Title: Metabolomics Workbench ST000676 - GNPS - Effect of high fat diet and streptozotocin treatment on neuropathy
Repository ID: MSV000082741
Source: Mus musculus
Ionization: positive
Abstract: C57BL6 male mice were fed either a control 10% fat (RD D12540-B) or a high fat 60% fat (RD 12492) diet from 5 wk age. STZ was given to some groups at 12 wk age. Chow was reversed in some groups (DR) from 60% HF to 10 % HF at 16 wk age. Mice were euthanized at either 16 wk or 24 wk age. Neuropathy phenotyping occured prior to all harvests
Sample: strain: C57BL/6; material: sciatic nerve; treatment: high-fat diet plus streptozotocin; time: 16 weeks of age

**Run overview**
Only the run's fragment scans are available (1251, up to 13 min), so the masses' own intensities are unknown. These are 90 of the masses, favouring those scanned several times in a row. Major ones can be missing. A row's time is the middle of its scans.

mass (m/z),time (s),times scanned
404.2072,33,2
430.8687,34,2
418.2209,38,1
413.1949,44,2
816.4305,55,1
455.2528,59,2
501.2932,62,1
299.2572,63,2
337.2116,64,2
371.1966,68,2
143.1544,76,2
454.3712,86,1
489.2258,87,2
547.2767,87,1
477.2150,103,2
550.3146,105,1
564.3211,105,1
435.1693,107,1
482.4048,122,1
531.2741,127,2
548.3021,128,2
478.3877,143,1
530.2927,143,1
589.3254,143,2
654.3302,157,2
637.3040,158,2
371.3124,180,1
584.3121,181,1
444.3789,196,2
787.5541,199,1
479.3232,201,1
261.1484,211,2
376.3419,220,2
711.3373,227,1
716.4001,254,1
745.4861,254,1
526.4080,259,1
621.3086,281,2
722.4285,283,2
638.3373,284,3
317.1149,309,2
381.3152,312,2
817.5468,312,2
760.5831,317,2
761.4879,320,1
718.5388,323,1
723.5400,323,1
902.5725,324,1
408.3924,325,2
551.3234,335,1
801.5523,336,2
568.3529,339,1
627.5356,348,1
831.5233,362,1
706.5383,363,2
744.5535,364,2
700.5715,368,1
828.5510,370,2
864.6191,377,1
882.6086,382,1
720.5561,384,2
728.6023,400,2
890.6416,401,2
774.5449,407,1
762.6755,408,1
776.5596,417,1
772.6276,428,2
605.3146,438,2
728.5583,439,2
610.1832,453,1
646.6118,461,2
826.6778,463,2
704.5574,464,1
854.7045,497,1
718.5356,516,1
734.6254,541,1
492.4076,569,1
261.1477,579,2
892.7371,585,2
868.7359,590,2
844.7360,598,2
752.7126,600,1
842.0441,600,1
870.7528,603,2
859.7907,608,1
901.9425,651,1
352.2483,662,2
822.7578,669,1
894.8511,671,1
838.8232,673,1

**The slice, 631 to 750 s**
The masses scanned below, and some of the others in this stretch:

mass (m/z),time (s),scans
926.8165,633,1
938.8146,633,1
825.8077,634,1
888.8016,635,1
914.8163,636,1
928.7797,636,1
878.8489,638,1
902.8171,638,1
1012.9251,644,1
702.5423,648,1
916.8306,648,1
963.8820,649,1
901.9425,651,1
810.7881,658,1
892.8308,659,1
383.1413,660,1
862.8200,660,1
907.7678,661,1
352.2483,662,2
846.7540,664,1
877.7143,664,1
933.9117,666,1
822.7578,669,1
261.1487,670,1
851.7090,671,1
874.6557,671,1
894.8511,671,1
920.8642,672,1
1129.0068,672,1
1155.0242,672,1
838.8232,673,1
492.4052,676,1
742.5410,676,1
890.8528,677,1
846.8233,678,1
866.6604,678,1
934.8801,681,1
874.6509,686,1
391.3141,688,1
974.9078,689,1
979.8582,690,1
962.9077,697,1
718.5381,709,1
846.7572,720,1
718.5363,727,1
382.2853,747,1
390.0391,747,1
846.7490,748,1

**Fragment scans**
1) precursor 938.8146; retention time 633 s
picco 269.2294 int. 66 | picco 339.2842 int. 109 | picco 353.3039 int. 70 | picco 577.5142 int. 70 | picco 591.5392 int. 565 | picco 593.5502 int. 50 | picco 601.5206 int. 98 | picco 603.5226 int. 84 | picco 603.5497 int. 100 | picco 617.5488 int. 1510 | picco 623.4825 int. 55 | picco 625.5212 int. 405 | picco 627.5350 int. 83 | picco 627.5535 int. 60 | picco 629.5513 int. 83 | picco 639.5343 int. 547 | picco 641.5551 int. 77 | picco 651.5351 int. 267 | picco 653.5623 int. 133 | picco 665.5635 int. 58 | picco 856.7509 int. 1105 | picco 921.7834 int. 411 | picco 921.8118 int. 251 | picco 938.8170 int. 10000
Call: Composition C60H108NO6+; not identified further. Likely class: Glycerolipids.
Peaks:
  353.3039 = C22H41O3+
  577.5142 = C37H69O4+
  591.5392 = C41H69NO+•
  601.5206 = C39H69O4+
  603.5497 = C43H71O+
  617.5488 = C40H73O4+
  625.5212 = C41H69O4+
  627.5350 = C41H71O4+
  629.5513 = C41H73O4+
  639.5343 = C42H71O4+
  651.5351 = C43H71O4+
  856.7509 = C58H98NO3+
  921.7834 = C60H105O6+ (NH3 lost)
  921.8118 = C60H107NO5+•
  938.8170 = precursor

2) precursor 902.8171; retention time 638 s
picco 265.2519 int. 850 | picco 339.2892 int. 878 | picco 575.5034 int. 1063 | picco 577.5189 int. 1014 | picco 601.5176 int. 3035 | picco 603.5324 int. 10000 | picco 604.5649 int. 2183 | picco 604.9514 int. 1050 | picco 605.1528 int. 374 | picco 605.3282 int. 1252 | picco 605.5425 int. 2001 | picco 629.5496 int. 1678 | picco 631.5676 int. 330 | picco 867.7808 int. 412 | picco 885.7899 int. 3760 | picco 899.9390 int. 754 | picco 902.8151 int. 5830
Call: Composition C57H108NO6+; not identified further. Likely class: Glycerolipids.
Peaks:
  265.2519 = C18H33O+
  339.2892 = C21H39O3+
  575.5034 = C37H67O4+
  577.5189 = C37H69O4+
  601.5176 = C39H69O4+
  603.5324 = C39H71O4+
  604.5649 = C39H74NO3+
  629.5496 = C41H73O4+
  867.7808 = C57H103O5+ (H2O + NH3 lost)
  885.7899 = C57H105O6+ (NH3 lost)
  902.8151 = precursor

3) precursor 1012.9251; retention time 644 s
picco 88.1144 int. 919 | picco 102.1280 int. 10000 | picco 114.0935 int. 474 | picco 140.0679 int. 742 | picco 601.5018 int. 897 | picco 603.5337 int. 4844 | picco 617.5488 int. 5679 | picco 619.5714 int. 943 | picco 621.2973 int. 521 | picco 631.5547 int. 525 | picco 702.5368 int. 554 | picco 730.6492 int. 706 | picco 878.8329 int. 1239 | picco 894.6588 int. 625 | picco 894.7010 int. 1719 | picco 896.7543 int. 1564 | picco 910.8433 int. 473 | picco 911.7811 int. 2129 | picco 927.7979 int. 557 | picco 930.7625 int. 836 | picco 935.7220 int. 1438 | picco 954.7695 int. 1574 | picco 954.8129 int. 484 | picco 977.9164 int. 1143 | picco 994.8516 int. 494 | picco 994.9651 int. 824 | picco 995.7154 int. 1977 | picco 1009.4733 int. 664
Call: Composition C65H122NO6+; not identified further. Likely class: Glycerolipids.
Peaks:
  603.5337 = C39H71O4+
  617.5488 = C40H73O4+
  878.8329 = C59H108NO3+
  910.8433 = C63H108NO2+
  977.9164 = C65H119NO4+•

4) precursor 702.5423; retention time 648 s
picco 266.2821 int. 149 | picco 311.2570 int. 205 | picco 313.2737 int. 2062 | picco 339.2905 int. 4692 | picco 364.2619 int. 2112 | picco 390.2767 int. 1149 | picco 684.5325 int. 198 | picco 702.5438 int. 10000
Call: Composition C39H77NO7P+; not identified further. Likely class: Glycerophospholipids.
Peaks:
  311.2570 = C19H35O3+
  313.2737 = C19H37O3+
  339.2905 = C21H39O3+
  390.2767 = C20H41NO4P+
  684.5325 = C39H75NO6P+ (H2O lost)
  702.5438 = precursor

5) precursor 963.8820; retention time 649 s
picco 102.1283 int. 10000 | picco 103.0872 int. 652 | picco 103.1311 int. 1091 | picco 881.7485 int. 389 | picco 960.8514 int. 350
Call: Low-mass fragments fit 103.0872 C4H11N2O+, 102.1283 C6H16N+. No formula scored well. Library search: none.

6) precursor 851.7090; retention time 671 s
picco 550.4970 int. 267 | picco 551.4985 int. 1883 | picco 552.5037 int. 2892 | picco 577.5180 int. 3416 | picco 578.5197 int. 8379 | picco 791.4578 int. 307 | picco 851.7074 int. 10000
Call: Tentative composition C53H96NaO6+.
Peaks:
  551.4985 = C33H68NaO4+
  851.7074 = precursor

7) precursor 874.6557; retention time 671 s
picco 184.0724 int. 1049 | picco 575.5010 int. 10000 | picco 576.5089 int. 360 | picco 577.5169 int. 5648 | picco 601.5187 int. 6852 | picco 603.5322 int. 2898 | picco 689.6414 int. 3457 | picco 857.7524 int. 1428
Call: PS 42:1, C48H92NO10P, [M+H]+; phosphatidylserine by its class-specific fragments.
Peaks:
  575.5010 = C37H67O4+
  577.5169 = C37H69O4+
  601.5187 = C39H69O4+
  603.5322 = C39H71O4+
  689.6414 = C45H85O4+

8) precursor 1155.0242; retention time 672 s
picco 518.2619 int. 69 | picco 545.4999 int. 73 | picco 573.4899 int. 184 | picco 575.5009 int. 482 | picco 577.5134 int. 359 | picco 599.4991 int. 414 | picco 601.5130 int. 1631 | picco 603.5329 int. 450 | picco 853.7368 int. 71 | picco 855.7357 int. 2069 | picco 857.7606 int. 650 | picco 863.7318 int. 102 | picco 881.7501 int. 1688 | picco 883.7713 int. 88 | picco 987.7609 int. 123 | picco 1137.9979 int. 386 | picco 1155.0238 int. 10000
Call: Composition C73H136NO8+; not identified further. Likely class: Glycerolipids.
Peaks:
  855.7357 = C54H97NO6+•
  857.7606 = C55H101O6+
  863.7318 = C53H99O8+
  881.7501 = C56H99NO6+•
  883.7713 = C57H103O6+
  1137.9979 = C73H133O8+ (NH3 lost)
  1155.0238 = precursor

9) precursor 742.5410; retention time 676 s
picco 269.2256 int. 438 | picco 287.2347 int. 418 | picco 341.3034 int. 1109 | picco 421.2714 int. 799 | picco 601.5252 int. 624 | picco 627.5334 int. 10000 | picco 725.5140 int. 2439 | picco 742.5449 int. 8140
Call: Precursor loses NH3 to 725.5140. Ranked ion formulas (unconfirmed): C48H72NO5+ 0.30; C41H77NO8P+ 0.12. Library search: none.

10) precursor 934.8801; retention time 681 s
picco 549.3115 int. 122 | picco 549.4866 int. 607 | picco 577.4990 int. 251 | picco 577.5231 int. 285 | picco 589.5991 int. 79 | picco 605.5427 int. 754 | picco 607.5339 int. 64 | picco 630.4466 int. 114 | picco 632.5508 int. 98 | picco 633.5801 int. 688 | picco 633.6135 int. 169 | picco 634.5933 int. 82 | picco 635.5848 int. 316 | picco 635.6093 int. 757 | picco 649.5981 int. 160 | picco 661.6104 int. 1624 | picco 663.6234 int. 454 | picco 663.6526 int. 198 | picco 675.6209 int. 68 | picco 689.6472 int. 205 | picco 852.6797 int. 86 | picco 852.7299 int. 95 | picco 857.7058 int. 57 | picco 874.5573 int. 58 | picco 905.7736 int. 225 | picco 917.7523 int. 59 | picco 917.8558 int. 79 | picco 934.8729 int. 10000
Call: Lipid: TG 56:1 (C59H112O6, [M+NH4]+).
Peaks:
  549.4866 = C35H65O4+
  633.5801 = C41H77O4+
  633.6135 = C42H81O3+
  661.6104 = C43H81O4+
  663.6234 = C43H83O4+
  689.6472 = C45H85O4+
  917.8558 = C59H113O6+ (NH3 lost)
  934.8729 = precursor

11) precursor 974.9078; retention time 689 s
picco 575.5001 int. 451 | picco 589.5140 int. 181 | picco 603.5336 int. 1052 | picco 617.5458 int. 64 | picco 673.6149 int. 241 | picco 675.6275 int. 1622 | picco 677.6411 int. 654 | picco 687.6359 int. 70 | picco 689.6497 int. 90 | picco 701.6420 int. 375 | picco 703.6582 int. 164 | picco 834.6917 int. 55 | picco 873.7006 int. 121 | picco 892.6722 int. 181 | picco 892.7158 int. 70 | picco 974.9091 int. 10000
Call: Level 3: TG 59:2 | C62H116O6 | [M+NH4]+. Only the total of carbons and double bonds is known.
Peaks:
  575.5001 = C37H67O4+
  589.5140 = C38H69O4+
  603.5336 = C39H71O4+
  673.6149 = C44H81O4+
  675.6275 = C44H83O4+
  677.6411 = C44H85O4+
  701.6420 = C46H85O4+
  703.6582 = C46H87O4+
  974.9091 = precursor

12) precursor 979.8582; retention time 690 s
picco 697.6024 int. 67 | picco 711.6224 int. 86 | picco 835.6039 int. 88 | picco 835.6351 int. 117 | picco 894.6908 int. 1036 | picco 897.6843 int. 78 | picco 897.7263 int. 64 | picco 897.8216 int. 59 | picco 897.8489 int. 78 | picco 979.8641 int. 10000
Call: Comes out with scan 11, and together they fit one molecule, C62H116O6, as [M+NH4]+ there and [M+Na]+ here. That would make the ion C62H116NaO6+.

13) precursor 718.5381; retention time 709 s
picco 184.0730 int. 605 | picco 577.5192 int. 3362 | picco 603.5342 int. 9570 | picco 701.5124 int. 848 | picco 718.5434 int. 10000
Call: Composition C39H77NO8P+; not identified further. Likely class: Glycerophospholipids.
Peaks:
  184.0730 = C5H15NO4P+
  577.5192 = C37H69O4+
  701.5124 = C39H74O8P+ (NH3 lost)
  718.5434 = precursor

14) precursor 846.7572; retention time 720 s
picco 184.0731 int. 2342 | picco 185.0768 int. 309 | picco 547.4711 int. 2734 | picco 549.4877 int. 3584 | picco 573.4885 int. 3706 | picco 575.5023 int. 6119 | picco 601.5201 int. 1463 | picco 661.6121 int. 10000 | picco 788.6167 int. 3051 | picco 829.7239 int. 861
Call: [M+NH4]+ of TG 50:3, C53H96O6 (rule-based lipid annotation).
Peaks:
  547.4711 = C35H63O4+
  549.4877 = C35H65O4+
  573.4885 = C37H65O4+
  575.5023 = C37H67O4+
  601.5201 = C39H69O4+
  661.6121 = C43H81O4+
  829.7239 = C53H97O6+ (NH3 lost)

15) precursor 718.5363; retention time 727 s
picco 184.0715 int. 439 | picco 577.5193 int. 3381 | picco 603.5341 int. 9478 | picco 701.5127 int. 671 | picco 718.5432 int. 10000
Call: [M+H]+ of PE 34:1, C39H76NO8P (rule-based lipid annotation).
Peaks:
  577.5193 = C37H69O4+
  701.5127 = C39H74O8P+ (NH3 lost)
  718.5432 = precursor

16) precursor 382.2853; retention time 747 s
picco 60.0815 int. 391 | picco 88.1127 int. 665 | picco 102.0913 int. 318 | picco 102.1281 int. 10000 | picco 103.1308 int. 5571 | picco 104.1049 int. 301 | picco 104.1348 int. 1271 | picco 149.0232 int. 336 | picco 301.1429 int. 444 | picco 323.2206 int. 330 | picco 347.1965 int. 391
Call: Low-mass fragments fit 102.1281 C6H16N+, 88.1127 C5H14N+. No formula scored well. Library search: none.

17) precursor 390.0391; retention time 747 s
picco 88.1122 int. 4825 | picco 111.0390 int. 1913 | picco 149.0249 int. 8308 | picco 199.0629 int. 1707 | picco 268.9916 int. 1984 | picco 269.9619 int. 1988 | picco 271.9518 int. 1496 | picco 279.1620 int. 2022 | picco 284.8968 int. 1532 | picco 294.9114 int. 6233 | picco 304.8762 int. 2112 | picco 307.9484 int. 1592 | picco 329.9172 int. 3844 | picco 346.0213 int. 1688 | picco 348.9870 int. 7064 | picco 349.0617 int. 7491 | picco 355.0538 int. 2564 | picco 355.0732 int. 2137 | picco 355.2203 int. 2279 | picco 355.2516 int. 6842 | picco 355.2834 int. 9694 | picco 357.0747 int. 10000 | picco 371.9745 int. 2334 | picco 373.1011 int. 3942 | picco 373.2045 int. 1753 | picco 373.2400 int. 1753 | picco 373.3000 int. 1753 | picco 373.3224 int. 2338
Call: Low-mass fragments fit 88.1122 C5H14N+. No formula scored well. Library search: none.

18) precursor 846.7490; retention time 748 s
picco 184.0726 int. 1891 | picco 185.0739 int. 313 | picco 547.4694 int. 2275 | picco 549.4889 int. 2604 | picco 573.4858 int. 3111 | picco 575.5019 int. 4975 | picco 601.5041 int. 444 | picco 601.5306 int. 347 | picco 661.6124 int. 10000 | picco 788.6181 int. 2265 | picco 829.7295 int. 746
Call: Level 3: TG 50:3 | C53H96O6 | [M+NH4]+.
Peaks:
  547.4694 = C35H63O4+
  549.4889 = C35H65O4+
  573.4858 = C37H65O4+
  575.5019 = C37H67O4+
  661.6124 = C43H81O4+
  829.7295 = C53H97O6+ (NH3 lost)

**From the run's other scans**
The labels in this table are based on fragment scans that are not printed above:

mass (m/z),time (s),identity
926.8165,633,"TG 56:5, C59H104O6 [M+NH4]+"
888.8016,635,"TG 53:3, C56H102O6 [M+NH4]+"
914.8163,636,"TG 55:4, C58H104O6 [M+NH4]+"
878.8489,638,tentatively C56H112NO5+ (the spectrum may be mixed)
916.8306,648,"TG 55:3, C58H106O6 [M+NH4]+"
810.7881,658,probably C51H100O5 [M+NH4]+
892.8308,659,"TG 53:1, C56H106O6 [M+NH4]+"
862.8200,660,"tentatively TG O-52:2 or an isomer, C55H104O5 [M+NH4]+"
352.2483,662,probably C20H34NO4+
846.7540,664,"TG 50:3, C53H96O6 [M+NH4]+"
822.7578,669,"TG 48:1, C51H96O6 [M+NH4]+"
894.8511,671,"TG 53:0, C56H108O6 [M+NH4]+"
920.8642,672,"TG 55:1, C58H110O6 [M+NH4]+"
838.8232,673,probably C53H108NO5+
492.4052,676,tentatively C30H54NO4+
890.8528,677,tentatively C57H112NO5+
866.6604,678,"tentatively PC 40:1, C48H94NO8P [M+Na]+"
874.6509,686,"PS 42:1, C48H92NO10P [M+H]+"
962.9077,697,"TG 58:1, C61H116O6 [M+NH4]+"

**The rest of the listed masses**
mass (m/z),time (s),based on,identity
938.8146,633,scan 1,C60H108NO6+
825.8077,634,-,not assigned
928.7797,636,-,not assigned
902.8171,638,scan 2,C57H108NO6+
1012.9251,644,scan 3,C65H122NO6+
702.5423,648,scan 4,C39H77NO7P+
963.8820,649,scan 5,not assigned
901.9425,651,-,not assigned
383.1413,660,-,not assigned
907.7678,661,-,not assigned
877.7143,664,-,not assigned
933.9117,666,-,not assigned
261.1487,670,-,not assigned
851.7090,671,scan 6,tentatively C53H96NaO6+
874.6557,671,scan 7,"PS 42:1, C48H92NO10P [M+H]+"
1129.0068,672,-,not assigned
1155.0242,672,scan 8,C73H136NO8+
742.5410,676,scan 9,not assigned
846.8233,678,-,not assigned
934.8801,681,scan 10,"TG 56:1, C59H112O6 [M+NH4]+"
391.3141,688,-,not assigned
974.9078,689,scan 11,"TG 59:2, C62H116O6 [M+NH4]+"
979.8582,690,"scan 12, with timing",probably [M+Na]+ of the molecule that gives 974.9078 (TG 59:2)
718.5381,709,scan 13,C39H77NO8P+
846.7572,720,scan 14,"TG 50:3, C53H96O6 [M+NH4]+"
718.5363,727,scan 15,"PE 34:1, C39H76NO8P [M+H]+"
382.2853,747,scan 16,not assigned
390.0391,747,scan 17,not assigned
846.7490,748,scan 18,"TG 50:3, C53H96O6 [M+NH4]+"

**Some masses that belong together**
- At 689 s, 2 masses probably come from one molecule, TG 59:2 (C62H116O6): 974.9078 [M+NH4]+ and 979.8582 [M+Na]+.